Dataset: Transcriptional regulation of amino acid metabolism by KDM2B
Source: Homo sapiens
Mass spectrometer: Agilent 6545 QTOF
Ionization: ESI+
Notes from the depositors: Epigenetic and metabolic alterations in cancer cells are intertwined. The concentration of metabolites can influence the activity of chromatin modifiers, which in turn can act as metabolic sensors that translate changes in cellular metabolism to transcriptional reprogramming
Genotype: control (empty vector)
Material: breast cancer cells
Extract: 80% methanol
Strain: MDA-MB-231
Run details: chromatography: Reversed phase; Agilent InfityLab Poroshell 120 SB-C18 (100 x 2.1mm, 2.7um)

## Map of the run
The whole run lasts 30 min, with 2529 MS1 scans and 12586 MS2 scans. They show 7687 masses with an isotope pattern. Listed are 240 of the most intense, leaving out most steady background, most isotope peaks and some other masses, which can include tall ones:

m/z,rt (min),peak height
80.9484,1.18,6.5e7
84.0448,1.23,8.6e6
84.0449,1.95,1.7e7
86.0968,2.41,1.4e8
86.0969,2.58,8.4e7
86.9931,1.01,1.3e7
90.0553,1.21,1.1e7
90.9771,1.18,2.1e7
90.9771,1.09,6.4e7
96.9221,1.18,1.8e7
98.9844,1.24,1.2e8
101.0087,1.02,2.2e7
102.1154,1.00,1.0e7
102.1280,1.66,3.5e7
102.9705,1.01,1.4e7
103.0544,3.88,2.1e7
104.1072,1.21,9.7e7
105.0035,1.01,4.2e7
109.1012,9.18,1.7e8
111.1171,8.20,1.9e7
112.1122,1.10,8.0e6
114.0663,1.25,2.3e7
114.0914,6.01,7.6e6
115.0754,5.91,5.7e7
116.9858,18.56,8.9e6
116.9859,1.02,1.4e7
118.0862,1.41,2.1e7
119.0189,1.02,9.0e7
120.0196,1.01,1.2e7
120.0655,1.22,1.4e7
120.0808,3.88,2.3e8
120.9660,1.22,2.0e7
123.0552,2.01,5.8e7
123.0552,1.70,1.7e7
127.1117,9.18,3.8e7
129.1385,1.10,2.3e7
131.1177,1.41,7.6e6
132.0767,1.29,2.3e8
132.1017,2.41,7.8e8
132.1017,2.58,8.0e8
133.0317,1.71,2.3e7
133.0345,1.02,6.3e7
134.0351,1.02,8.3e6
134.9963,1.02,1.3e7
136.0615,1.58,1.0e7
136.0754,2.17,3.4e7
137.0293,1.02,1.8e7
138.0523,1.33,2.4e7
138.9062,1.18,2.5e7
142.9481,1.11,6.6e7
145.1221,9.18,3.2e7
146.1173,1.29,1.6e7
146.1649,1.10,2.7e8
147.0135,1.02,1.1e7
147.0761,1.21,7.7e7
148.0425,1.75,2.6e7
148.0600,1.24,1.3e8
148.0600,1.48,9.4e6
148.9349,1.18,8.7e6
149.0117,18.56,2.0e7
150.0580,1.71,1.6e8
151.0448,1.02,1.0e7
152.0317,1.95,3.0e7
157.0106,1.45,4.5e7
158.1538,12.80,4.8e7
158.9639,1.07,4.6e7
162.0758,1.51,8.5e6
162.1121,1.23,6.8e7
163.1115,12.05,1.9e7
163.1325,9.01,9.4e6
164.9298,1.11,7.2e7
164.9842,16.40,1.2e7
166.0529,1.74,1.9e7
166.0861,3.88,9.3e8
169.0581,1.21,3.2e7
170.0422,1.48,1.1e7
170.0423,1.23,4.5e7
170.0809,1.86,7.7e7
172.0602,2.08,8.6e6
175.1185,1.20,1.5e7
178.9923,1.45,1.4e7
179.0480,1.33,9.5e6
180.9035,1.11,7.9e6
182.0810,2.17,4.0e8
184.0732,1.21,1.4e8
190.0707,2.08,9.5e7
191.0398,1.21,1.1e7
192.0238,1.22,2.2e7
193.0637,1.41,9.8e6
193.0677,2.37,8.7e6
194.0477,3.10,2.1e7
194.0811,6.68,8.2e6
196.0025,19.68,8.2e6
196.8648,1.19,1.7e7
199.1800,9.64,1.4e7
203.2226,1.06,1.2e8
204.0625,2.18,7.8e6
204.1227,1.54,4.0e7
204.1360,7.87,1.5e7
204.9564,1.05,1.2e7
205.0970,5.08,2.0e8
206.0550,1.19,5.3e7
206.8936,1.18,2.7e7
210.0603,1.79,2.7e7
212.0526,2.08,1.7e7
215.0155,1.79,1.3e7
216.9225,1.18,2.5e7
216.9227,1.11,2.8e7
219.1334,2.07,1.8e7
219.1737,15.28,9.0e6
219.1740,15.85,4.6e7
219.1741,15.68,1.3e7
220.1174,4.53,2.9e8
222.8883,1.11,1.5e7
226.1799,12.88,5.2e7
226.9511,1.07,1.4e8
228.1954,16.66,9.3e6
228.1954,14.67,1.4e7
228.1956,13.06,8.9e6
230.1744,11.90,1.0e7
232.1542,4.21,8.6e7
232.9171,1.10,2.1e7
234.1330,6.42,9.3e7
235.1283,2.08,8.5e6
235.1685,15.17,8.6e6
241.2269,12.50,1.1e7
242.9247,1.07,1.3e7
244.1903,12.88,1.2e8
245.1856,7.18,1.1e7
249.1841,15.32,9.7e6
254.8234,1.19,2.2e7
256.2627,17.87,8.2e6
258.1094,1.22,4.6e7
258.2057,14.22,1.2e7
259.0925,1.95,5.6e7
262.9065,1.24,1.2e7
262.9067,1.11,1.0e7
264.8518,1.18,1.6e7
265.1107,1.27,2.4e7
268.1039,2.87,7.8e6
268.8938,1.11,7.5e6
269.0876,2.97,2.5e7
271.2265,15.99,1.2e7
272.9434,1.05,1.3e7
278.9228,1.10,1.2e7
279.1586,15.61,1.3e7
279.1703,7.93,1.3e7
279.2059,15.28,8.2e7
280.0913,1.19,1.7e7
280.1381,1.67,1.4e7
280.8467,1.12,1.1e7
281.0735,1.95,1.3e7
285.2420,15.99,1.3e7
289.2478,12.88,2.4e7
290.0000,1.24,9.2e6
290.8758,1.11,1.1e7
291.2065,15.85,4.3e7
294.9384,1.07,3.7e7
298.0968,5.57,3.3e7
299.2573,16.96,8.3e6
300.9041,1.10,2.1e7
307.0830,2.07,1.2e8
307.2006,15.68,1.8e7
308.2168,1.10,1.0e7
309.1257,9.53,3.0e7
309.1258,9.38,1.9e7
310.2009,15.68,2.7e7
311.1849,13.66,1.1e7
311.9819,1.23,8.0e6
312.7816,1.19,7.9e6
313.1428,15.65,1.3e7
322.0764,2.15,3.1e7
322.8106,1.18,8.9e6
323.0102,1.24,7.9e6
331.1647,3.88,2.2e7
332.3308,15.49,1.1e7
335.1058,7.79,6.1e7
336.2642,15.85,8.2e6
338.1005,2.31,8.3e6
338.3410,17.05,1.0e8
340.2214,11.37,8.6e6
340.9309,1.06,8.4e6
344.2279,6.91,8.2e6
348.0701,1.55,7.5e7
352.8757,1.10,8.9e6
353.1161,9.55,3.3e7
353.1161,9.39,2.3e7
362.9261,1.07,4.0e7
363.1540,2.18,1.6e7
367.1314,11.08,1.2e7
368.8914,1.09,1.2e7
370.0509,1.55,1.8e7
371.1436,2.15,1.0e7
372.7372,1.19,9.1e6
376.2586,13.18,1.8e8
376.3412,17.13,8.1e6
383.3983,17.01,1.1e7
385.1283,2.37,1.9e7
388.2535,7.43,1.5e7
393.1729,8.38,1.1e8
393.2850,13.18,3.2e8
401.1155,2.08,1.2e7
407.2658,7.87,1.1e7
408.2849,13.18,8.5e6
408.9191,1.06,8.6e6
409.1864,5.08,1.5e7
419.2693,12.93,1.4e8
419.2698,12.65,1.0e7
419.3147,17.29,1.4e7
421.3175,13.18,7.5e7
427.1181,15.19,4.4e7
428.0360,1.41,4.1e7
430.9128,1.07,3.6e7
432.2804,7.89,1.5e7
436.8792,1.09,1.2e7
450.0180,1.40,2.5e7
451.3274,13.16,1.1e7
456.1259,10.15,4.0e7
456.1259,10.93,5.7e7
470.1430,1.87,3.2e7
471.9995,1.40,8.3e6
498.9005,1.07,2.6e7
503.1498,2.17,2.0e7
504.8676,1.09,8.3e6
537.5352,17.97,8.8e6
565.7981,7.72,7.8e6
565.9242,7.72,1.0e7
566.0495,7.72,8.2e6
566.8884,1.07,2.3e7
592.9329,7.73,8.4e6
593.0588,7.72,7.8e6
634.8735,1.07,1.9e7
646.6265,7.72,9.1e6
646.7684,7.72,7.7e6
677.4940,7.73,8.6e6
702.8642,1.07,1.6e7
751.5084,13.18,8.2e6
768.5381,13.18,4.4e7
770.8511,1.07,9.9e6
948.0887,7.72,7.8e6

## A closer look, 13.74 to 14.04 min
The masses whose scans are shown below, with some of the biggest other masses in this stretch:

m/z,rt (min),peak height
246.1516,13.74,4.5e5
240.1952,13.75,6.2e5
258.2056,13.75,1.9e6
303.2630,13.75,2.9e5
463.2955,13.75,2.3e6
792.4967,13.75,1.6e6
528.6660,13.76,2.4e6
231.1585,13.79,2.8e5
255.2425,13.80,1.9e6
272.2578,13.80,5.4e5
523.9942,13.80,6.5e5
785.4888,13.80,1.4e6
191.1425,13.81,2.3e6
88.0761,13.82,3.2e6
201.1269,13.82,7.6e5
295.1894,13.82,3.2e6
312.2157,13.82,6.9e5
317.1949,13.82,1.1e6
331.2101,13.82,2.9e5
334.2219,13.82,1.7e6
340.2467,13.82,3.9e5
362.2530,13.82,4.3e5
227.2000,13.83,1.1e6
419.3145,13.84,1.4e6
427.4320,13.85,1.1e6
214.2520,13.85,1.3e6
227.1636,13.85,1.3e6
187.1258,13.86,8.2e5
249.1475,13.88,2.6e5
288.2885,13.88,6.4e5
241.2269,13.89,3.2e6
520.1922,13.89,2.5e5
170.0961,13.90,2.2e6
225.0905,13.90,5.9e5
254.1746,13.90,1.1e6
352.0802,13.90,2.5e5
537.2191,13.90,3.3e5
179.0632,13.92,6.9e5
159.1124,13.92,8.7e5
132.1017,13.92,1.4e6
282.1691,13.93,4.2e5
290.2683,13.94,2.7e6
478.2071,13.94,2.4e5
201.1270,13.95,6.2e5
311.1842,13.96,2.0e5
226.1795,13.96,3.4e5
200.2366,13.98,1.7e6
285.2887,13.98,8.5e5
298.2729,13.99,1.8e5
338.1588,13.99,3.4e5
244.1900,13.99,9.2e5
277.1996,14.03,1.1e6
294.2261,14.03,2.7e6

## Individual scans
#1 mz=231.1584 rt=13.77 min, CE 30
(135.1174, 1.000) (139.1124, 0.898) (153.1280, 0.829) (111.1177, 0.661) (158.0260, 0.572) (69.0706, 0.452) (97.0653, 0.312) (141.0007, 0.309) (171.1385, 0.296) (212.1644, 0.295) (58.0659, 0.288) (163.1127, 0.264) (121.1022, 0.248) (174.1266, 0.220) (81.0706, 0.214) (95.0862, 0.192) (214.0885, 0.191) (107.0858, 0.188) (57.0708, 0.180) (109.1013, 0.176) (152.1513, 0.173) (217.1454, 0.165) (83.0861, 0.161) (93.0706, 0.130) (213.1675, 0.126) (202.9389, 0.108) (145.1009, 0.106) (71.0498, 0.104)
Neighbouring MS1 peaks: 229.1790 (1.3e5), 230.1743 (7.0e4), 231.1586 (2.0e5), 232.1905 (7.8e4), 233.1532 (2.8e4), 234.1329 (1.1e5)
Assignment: C12H23O4+; most likely C12H22O4 as [M+H]+. No structure assigned. (p = 0.99).
Fragment ions:
- 171.1385 = C10H19O2+ (C2H4O2 lost)
- 163.1127 = C11H15O+
- 153.1280 = C10H17O+ (C2H6O3 lost)
- 145.1009 = C11H13+
- 139.1124 = C9H15O+ (C3H8O3 lost)
- 135.1174 = C10H15+
- 121.1022 = C9H13+
- 111.1177 = C8H15+
- 109.1013 = C8H13+
- 107.0858 = C8H11+
- 97.0653 = C6H9O+
- 95.0862 = C7H11+
- 93.0706 = C7H9+
- 83.0861 = C6H11+
- 81.0706 = C6H9+
- 71.0498 = C4H7O+
- 69.0706 = C5H9+
- 57.0708 = C4H9+
Ranked candidates for C12H22O4 [M+H]+:
- 28% Dodecanedioic acid, O=C(O)CCCCCCCCCCC(=O)O
- 12% 11-methoxy-11-oxoundecanoic acid, COC(=O)CCCCCCCCCC(=O)O
- 60% something else

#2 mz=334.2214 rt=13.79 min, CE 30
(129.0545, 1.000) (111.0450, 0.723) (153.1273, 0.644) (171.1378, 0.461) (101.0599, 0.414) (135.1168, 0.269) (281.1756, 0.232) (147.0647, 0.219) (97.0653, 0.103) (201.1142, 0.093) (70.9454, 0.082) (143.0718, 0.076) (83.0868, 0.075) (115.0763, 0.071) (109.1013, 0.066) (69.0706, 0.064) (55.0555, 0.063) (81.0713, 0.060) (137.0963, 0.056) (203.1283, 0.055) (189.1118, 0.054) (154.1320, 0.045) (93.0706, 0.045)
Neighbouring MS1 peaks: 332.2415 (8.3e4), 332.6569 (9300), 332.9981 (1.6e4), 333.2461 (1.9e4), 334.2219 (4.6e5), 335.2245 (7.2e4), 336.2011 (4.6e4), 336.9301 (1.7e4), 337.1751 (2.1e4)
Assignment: C16H32NO6+; most likely C16H28O6 as [M+NH4]+. No structure assigned. (p = 0.96).
Fragment ions:
- 281.1756 = C16H25O4+ (2 H2O + NH3 lost)
- 203.1283 = C10H19O4+
- 189.1118 = C9H17O4+
- 171.1378 = C10H19O2+
- 153.1273 = C10H17O+
- 147.0647 = C6H11O4+
- 137.0963 = C9H13O+
- 135.1168 = C10H15+
- 129.0545 = C6H9O3+
- 115.0763 = C6H11O2+
- 111.0450 = C6H7O2+
- 109.1013 = C8H13+
- 101.0599 = C5H9O2+
- 97.0653 = C6H9O+
- 93.0706 = C7H9+
- 69.0706 = C5H9+
Ranked candidates for C16H28O6 [M+NH4]+:
- 17% O=C(O)CCCCCCCCCOC(=O)CCCCC(=O)O (in silico)
- 83% something else

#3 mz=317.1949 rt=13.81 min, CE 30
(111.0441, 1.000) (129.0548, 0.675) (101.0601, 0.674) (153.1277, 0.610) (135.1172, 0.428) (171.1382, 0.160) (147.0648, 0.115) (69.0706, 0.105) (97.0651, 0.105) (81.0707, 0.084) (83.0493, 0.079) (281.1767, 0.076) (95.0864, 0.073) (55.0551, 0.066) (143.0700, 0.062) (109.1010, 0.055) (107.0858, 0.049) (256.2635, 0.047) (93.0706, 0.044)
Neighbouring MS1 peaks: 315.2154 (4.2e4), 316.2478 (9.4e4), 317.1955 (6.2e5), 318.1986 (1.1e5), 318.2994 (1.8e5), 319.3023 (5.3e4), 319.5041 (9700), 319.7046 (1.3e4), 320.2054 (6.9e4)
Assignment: Appears at about the same time as scan 2, and the two masses fit one molecule, C16H28O6, as [M+NH4]+ there and [M+H]+ here. That would make the ion C16H29O6+.
Fragment ions:
- 171.1382 = C10H19O2+
- 153.1277 = C10H17O+
- 147.0648 = C6H11O4+
- 143.0700 = C7H11O3+
- 135.1172 = C10H15+
- 129.0548 = C6H9O3+
- 111.0441 = C6H7O2+
- 109.1010 = C8H13+
- 107.0858 = C8H11+
- 101.0601 = C5H9O2+
- 97.0651 = C6H9O+
- 95.0864 = C7H11+
- 93.0706 = C7H9+
- 83.0493 = C5H7O+
- 81.0707 = C6H9+
- 69.0706 = C5H9+
- 55.0551 = C4H7+

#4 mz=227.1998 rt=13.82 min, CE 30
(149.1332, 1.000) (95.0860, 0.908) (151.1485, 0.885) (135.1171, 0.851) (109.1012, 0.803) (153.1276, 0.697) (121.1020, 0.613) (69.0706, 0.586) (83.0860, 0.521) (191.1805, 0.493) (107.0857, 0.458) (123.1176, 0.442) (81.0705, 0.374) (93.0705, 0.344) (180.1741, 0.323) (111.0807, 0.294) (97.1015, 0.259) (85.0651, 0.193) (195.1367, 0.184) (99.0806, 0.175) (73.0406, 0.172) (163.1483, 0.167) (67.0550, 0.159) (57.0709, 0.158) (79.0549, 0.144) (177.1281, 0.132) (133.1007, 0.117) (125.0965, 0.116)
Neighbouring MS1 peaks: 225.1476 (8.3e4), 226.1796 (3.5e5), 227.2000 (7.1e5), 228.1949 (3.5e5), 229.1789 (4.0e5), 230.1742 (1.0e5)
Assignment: C14H27O2+; most likely C14H26O2 as [M+H]+. No structure assigned. (p = 0.93).
Fragment ions:
- 191.1805 = C14H23+ (2 H2O lost)
- 163.1483 = C12H19+
- 153.1276 = C10H17O+ (C4H10O lost)
- 151.1485 = C11H19+ (C3H8O2 lost)
- 149.1332 = C11H17+
- 125.0965 = C8H13O+
- 123.1176 = C9H15+
- 121.1020 = C9H13+
- 111.0807 = C7H11O+
- 109.1012 = C8H13+
- 107.0857 = C8H11+
- 99.0806 = C6H11O+
- 97.1015 = C7H13+
- 95.0860 = C7H11+
- 93.0705 = C7H9+
- 85.0651 = C5H9O+
- 83.0860 = C6H11+
- 81.0705 = C6H9+
- 79.0549 = C6H7+
- 69.0706 = C5H9+
- 67.0550 = C5H7+
- 57.0709 = C4H9+

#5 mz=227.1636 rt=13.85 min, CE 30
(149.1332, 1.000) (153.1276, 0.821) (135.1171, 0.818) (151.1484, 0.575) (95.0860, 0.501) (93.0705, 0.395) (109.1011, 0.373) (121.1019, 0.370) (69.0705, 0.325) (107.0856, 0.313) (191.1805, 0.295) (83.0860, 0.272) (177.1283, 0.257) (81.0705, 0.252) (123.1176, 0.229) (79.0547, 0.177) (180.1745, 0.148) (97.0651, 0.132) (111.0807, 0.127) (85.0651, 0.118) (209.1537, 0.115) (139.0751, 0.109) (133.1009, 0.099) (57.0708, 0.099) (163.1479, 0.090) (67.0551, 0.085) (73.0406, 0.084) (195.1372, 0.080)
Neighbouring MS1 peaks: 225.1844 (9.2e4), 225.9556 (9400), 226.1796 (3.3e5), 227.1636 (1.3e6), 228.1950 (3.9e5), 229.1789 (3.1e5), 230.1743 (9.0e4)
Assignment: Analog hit: Methyl jasmonate | CCC=CCC1C(=O)CCC1CC(=O)OC | [M+H]+ | delta +2.0157 | +H2. (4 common, 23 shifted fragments) Ion C13H23O3+, neutral C13H22O3. Treat the relationship as a lead only.
Fragment ions:
- 209.1537 = C13H21O2+ (H2O lost)
- 177.1283 = C12H17O+
- 153.1276 = C10H17O+ (C3H6O2 lost)
- 149.1332 = C11H17+ (C2H6O3 lost)
- 139.0751 = C8H11O2+ (C5H12O lost)
- 135.1171 = C10H15+ (C3H8O3 lost)
- 133.1009 = C10H13+
- 123.1176 = C9H15+
- 121.1019 = C9H13+
- 111.0807 = C7H11O+
- 109.1011 = C8H13+
- 107.0856 = C8H11+
- 97.0651 = C6H9O+
- 95.0860 = C7H11+
- 93.0705 = C7H9+
- 85.0651 = C5H9O+
- 83.0860 = C6H11+
- 81.0705 = C6H9+
- 79.0547 = C6H7+
- 69.0705 = C5H9+
- 67.0551 = C5H7+
- 57.0708 = C4H9+

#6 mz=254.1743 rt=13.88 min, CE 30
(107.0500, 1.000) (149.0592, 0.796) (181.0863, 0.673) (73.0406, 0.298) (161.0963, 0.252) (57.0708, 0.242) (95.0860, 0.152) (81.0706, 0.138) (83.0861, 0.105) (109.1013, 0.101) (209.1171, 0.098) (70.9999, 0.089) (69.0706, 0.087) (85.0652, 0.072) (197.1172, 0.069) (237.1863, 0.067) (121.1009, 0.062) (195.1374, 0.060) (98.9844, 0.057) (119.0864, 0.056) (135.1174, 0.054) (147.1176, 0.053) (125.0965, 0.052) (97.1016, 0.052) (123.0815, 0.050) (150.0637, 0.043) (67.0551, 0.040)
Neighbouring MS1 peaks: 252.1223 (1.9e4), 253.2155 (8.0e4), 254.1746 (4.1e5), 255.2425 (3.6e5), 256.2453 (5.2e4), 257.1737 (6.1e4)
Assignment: C14H24NO3+; most likely C14H20O3 as [M+NH4]+. No structure assigned. (p = 0.95).
Fragment ions:
- 209.1171 = C12H17O3+ (C2H7N lost)
- 197.1172 = C11H17O3+ (C3H7N lost)
- 181.0863 = C10H13O3+ (C4H11N lost)
- 161.0963 = C11H13O+
- 147.1176 = C11H15+
- 135.1174 = C10H15+
- 125.0965 = C8H13O+
- 123.0815 = C8H11O+
- 121.1009 = C9H13+
- 119.0864 = C9H11+
- 109.1013 = C8H13+
- 107.0500 = C7H7O+
- 97.1016 = C7H13+
- 95.0860 = C7H11+
- 85.0652 = C5H9O+
- 83.0861 = C6H11+
- 81.0706 = C6H9+
- 69.0706 = C5H9+
- 67.0551 = C5H7+
- 57.0708 = C4H9+
Ranked candidates for C14H20O3 [M+NH4]+:
- 29% methyl 3-[4-[(2-methylpropan-2-yl)oxy]phenyl]propanoate, COC(=O)CCc1ccc(OC(C)(C)C)cc1
- 71% something else

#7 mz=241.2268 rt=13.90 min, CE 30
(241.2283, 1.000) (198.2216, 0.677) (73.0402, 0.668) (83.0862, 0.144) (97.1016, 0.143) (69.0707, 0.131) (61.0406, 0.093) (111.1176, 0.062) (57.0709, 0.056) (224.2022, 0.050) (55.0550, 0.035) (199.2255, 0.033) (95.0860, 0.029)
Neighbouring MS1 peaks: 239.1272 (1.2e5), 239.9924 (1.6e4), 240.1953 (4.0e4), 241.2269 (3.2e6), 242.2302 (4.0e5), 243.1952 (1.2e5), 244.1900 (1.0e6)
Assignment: C14H29N2O+; most likely C14H28N2O as [M+H]+. No structure assigned. (p = 0.89).
Fragment ions:
- 241.2283 = C14H29N2O+ (precursor)
- 224.2022 = C14H26NO+ (NH3 lost)
- 198.2216 = C13H28N+ (HNCO lost)
- 111.1176 = C8H15+
- 97.1016 = C7H13+
- 95.0860 = C7H11+
- 83.0862 = C6H11+
- 73.0402 = C2H5N2O+
- 69.0707 = C5H9+
- 57.0709 = C4H9+
- 55.0550 = C4H7+
Ranked candidates for C14H28N2O [M+H]+:
- 8% 5,5-dipentyl-1,3-diazinan-2-one, CCCCCC1(CCCCC)CNC(=O)NC1
- 8% 4-undecylimidazolidin-2-one, CCCCCCCCCCCC1CNC(=O)N1
- 84% something else

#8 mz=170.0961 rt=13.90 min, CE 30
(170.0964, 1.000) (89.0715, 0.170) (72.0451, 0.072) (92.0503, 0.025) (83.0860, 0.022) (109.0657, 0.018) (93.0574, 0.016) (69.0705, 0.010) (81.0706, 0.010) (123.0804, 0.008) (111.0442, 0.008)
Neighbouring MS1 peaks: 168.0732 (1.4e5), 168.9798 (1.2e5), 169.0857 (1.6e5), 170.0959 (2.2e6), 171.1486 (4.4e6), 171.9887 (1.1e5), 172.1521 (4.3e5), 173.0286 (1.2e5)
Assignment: Composition C12H12N+; not identified further.

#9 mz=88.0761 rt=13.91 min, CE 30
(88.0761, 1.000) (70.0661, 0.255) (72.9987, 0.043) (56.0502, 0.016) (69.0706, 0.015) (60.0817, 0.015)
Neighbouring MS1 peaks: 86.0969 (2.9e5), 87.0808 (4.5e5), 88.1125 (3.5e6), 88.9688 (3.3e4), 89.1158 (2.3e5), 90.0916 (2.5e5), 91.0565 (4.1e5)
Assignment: Neutral losses: H2O to 70.0661. Low-mass fragments fit 56.0502 C3H6N+. No confident formula. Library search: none.

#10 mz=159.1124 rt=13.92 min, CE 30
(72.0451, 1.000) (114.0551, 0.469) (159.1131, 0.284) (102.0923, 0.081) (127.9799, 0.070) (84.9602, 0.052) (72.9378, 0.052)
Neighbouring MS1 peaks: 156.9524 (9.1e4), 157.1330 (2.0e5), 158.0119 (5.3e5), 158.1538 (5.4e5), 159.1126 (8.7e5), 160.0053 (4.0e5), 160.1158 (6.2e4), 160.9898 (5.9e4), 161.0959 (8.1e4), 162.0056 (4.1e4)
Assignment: [M+H]+ of C7H14N2O2; best candidate, uncertain: N,N-dimethylmorpholine-4-carboxamide, CN(C)C(=O)N1CCOCC1. (p = 0.55).
Fragment ions:
- 159.1131 = C7H15N2O2+ (precursor)
- 114.0551 = C5H8NO2+ (C2H7N lost)
- 102.0923 = C5H12NO+ (C2H3NO lost)
- 72.0451 = C3H6NO+ (C4H9NO lost)
Ranked candidates for C7H14N2O2 [M+H]+:
- 55% N,N-dimethylmorpholine-4-carboxamide, CN(C)C(=O)N1CCOCC1
- 45% something else

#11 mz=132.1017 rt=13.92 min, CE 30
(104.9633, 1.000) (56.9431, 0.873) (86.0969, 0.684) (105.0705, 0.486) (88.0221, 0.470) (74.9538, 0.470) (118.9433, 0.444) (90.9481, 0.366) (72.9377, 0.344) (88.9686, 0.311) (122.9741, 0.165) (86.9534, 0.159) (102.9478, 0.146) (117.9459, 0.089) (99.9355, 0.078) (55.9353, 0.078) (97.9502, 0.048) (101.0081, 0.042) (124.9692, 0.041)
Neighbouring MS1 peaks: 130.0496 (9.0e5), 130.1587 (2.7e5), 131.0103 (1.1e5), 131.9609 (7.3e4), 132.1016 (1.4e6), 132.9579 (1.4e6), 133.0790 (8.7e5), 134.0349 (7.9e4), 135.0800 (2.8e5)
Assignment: Composition C6H14NO2+; not identified further. Much of the strong signal is not assigned to this ion.

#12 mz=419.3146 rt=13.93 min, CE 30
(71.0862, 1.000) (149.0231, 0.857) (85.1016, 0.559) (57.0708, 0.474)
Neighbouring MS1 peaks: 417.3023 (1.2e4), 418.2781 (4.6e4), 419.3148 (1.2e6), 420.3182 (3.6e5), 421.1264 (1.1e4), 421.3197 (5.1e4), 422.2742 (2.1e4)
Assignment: Low-mass fragments fit 85.1016 C6H13+, 71.0862 C5H11+. No confident formula. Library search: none.

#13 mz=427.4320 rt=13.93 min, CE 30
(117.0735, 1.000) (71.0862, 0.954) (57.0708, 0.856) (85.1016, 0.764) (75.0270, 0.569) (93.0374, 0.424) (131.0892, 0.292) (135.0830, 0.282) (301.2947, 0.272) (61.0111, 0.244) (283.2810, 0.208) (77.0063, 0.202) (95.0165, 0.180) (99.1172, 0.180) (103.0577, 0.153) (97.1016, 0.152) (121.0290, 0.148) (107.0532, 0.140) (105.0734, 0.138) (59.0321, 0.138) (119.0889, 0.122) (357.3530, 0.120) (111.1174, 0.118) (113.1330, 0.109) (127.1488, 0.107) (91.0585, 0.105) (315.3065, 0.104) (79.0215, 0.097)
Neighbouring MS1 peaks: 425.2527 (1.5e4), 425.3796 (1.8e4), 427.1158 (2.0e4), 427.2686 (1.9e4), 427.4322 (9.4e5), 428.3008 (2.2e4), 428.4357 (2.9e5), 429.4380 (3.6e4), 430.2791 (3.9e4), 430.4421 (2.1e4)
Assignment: Low-mass fragments fit 127.1488 C9H19+, 113.1330 C8H17+, 111.1174 C8H15+, 99.1172 C7H15+, 97.1016 C7H13+, 85.1016 C6H13+, 71.0862 C5H11+. No confident formula. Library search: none.

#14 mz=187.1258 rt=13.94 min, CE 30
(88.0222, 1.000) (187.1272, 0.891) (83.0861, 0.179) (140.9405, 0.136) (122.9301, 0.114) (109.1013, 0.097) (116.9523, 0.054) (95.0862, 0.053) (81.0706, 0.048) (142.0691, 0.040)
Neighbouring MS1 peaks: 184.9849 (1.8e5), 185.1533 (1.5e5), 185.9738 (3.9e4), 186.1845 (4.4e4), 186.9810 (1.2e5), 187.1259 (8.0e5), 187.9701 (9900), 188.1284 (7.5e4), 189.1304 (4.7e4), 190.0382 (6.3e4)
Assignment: [M+H]+ of C9H18N2S; best candidate, uncertain: 3-cyclohexyl-1,1-dimethylthiourea, CN(C)C(=S)NC1CCCCC1. (p = 0.61).
Fragment ions:
- 187.1272 = C9H19N2S+ (precursor)
- 142.0691 = C7H12NS+ (C2H7N lost)
- 109.1013 = C8H13+ (CH6N2S lost)
- 95.0862 = C7H11+ (C2H8N2S lost)
- 88.0222 = C3H6NS+ (C6H13N lost)
- 83.0861 = C6H11+
- 81.0706 = C6H9+
Ranked candidates for C9H18N2S [M+H]+:
- 61% 3-cyclohexyl-1,1-dimethylthiourea, CN(C)C(=S)NC1CCCCC1
- 39% something else

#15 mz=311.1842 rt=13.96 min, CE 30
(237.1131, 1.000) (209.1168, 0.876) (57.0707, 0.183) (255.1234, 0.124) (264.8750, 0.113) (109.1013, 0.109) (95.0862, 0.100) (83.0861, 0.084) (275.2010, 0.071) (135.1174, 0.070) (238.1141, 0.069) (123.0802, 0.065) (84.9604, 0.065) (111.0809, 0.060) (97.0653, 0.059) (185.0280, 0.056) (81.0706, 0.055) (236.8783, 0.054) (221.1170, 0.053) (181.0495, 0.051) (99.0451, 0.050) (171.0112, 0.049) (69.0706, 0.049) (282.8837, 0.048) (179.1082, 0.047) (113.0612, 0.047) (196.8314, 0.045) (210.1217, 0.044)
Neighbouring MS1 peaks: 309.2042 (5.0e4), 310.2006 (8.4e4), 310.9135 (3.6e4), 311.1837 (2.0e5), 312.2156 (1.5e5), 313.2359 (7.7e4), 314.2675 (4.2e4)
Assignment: C17H27O5+; most likely C17H26O5 as [M+H]+. No structure assigned. (p = 0.81).
Fragment ions:
- 255.1234 = C13H19O5+ (C4H8 lost)
- 237.1131 = C13H17O4+ (C4H10O lost)
- 221.1170 = C13H17O3+ (C4H10O2 lost)
- 181.0495 = C9H9O4+
- 135.1174 = C10H15+
- 123.0802 = C8H11O+
- 111.0809 = C7H11O+
- 109.1013 = C8H13+
- 99.0451 = C5H7O2+
- 97.0653 = C6H9O+
- 95.0862 = C7H11+
- 83.0861 = C6H11+
- 81.0706 = C6H9+
- 69.0706 = C5H9+
- 57.0707 = C4H9+

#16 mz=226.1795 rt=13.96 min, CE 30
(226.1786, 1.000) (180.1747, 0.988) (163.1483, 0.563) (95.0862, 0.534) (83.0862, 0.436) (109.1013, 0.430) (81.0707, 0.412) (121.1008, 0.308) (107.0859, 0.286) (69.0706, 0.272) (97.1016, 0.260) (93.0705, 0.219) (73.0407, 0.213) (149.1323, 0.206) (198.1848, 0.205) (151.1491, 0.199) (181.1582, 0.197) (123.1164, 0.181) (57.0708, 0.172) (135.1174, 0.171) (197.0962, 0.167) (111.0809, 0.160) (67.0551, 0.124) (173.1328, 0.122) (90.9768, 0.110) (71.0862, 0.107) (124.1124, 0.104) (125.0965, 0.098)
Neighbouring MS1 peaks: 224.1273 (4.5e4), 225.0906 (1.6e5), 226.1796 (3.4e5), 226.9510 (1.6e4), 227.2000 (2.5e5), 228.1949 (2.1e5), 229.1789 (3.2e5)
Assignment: Neutral losses: CO to 198.1848, CH3NO to 181.1582, CH2O2 to 180.1747, C2H5NO2 to 151.1491. Candidate ion formulas, none certain: C13H24NO2+, score 0.92. The first would be C13H23NO2 as [M+H]+. If C13H24NO2+: fragment formulas: 180.1747 C12H22N+, 173.1328 C13H17+, 163.1483 C12H19+, 151.1491 C11H19+, 149.1323 C11H17+, 135.1174 C10H15+, 125.0965 C8H13O+, 124.1124 C8H14N+, 123.1164 C9H15+, 121.1008 C9H13+, 111.0809 C7H11O+, 109.1013 C8H13+, 107.0859 C8H11+, 97.1016 C7H13+, 95.0862 C7H11+, 93.0705 C7H9+, 83.0862 C6H11+, 81.0707 C6H9+, 71.0862 C5H11+, 69.0706 C5H9+, 67.0551 C5H7+, 57.0708 C4H9+. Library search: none.

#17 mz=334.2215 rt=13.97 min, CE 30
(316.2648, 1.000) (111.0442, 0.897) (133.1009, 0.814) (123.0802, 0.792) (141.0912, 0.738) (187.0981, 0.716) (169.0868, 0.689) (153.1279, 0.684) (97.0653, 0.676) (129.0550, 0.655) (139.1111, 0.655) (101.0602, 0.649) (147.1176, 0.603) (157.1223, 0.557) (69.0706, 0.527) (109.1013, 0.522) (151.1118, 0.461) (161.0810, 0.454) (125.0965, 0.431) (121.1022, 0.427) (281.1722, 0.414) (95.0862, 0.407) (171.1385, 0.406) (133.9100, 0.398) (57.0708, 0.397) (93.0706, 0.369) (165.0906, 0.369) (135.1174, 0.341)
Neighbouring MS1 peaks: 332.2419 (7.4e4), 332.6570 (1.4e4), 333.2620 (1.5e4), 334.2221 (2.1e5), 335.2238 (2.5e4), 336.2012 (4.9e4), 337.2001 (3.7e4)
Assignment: C16H32NO6+; most likely C16H28O6 as [M+NH4]+. No structure assigned. (p = 0.75).
Fragment ions:
- 171.1385 = C10H19O2+
- 169.0868 = C9H13O3+
- 165.0906 = C10H13O2+
- 161.0810 = C7H13O4+
- 157.1223 = C9H17O2+
- 153.1279 = C10H17O+
- 151.1118 = C10H15O+
- 147.1176 = C11H15+
- 141.0912 = C8H13O2+
- 135.1174 = C10H15+
- 133.1009 = C10H13+
- 129.0550 = C6H9O3+
- 125.0965 = C8H13O+
- 123.0802 = C8H11O+
- 121.1022 = C9H13+
- 111.0442 = C6H7O2+
- 109.1013 = C8H13+
- 101.0602 = C5H9O2+
- 97.0653 = C6H9O+
- 95.0862 = C7H11+
- 93.0706 = C7H9+
- 69.0706 = C5H9+
- 57.0708 = C4H9+

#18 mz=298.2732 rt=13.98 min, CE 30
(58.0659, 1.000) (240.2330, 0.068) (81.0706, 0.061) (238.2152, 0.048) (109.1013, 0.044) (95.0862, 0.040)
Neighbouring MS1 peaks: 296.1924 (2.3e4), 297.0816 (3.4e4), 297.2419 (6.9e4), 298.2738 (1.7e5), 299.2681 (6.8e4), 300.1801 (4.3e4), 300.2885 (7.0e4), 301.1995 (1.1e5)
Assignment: Composition C18H36NO2+; not identified further. (p = 1.00).
Fragment ions:
- 240.2330 = C15H30NO+ (C3H6O lost)
- 109.1013 = C8H13+
- 95.0862 = C7H11+
- 81.0706 = C6H9+
- 58.0659 = C3H8N+

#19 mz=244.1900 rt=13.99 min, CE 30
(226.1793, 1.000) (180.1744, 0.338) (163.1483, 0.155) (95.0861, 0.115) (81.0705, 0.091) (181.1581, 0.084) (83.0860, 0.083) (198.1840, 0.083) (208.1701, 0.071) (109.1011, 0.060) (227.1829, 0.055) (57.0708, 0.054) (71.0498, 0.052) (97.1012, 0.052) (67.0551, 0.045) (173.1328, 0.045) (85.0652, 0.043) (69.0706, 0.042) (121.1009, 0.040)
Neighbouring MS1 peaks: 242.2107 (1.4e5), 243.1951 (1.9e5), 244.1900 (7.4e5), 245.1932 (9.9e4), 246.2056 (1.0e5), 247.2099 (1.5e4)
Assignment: C13H26NO3+; most likely C13H25NO3 as [M+H]+. No structure assigned.

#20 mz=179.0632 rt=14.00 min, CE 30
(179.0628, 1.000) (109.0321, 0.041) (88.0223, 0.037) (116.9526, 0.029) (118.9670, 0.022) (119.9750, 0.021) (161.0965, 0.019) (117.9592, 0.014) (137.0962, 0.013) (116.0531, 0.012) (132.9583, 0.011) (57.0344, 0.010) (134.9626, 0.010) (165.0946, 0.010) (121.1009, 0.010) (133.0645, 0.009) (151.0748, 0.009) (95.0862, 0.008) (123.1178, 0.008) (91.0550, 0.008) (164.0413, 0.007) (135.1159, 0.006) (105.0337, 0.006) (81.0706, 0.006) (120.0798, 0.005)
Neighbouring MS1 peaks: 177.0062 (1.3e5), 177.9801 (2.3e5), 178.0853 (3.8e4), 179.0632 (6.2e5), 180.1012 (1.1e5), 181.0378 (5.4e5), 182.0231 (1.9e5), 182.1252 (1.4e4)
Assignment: Low-mass fragments fit 91.0550 C7H7+. Possible markers: 91.0550 (benzyl or tropylium). No confident formula. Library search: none.

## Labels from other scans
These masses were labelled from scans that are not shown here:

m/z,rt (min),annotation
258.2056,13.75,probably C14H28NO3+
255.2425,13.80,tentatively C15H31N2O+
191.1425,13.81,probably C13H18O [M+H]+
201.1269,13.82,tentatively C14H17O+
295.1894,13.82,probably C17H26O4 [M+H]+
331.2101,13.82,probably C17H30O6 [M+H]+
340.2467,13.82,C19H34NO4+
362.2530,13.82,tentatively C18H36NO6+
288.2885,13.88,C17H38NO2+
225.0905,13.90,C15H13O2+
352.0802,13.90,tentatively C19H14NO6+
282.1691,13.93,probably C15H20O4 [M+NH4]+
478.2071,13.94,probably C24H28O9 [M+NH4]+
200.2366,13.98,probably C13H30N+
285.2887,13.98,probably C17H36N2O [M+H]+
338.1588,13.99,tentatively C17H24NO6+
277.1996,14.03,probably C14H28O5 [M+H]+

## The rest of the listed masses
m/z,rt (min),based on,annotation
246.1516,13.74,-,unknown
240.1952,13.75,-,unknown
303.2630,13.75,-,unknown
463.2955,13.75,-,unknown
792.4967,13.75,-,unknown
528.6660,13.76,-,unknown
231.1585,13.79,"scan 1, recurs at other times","probably C12H22O4 [M+H]+ (perhaps background, or a peak's tail)"
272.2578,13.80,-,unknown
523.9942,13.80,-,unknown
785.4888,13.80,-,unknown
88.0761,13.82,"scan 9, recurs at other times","unknown (perhaps background, or a peak's tail)"
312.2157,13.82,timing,probably [M+NH4]+ of the molecule that gives 295.1894 (C17H26O4)
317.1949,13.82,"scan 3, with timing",probably [M+H]+ of the molecule that gives 334.2219 (C16H28O6)
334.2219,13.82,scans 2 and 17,probably C16H28O6 [M+NH4]+
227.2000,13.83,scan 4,probably C14H26O2 [M+H]+
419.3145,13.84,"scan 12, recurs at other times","unknown (perhaps background, or a peak's tail)"
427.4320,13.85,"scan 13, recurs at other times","unknown (perhaps background, or a peak's tail)"
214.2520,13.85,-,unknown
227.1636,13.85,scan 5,probably C13H22O3 [M+H]+
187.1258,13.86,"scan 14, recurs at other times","tentatively 3-cyclohexyl-1,1-dimethylthiourea, C9H18N2S [M+H]+ (perhaps background, or a peak's tail)"
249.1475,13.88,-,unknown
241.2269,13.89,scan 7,probably C14H28N2O [M+H]+
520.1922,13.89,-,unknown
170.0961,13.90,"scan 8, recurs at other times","probably C12H12N+ (perhaps background, or a peak's tail)"
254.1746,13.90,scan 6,probably C14H20O3 [M+NH4]+
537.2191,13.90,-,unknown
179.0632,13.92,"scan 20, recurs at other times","unknown (perhaps background, or a peak's tail)"
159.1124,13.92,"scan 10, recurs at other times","tentatively N,N-dimethylmorpholine-4-carboxamide, C7H14N2O2 [M+H]+ (perhaps background, or a peak's tail)"
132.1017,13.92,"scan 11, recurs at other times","probably C6H14NO2+ (the spectrum may be mixed) (perhaps background, or a peak's tail)"
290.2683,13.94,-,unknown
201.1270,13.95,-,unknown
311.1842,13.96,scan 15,probably C17H26O5 [M+H]+
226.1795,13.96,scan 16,unknown
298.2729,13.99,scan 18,C18H36NO2+
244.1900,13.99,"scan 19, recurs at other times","probably C13H25NO3 [M+H]+ (perhaps background, or a peak's tail)"
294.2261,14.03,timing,probably [M+NH4]+ of the molecule that gives 277.1996 (C14H28O5)

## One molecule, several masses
- At 13.82 min, 2 masses probably come from one molecule, C16H28O6: 334.2219 [M+NH4]+ and 317.1949 [M+H]+.
- At 13.82 min, 2 masses probably come from one molecule, C17H26O4: 295.1894 [M+H]+ and 312.2157 [M+NH4]+.
- At 14.03 min, 2 masses probably come from one molecule, C14H28O5: 277.1996 [M+H]+ and 294.2261 [M+NH4]+.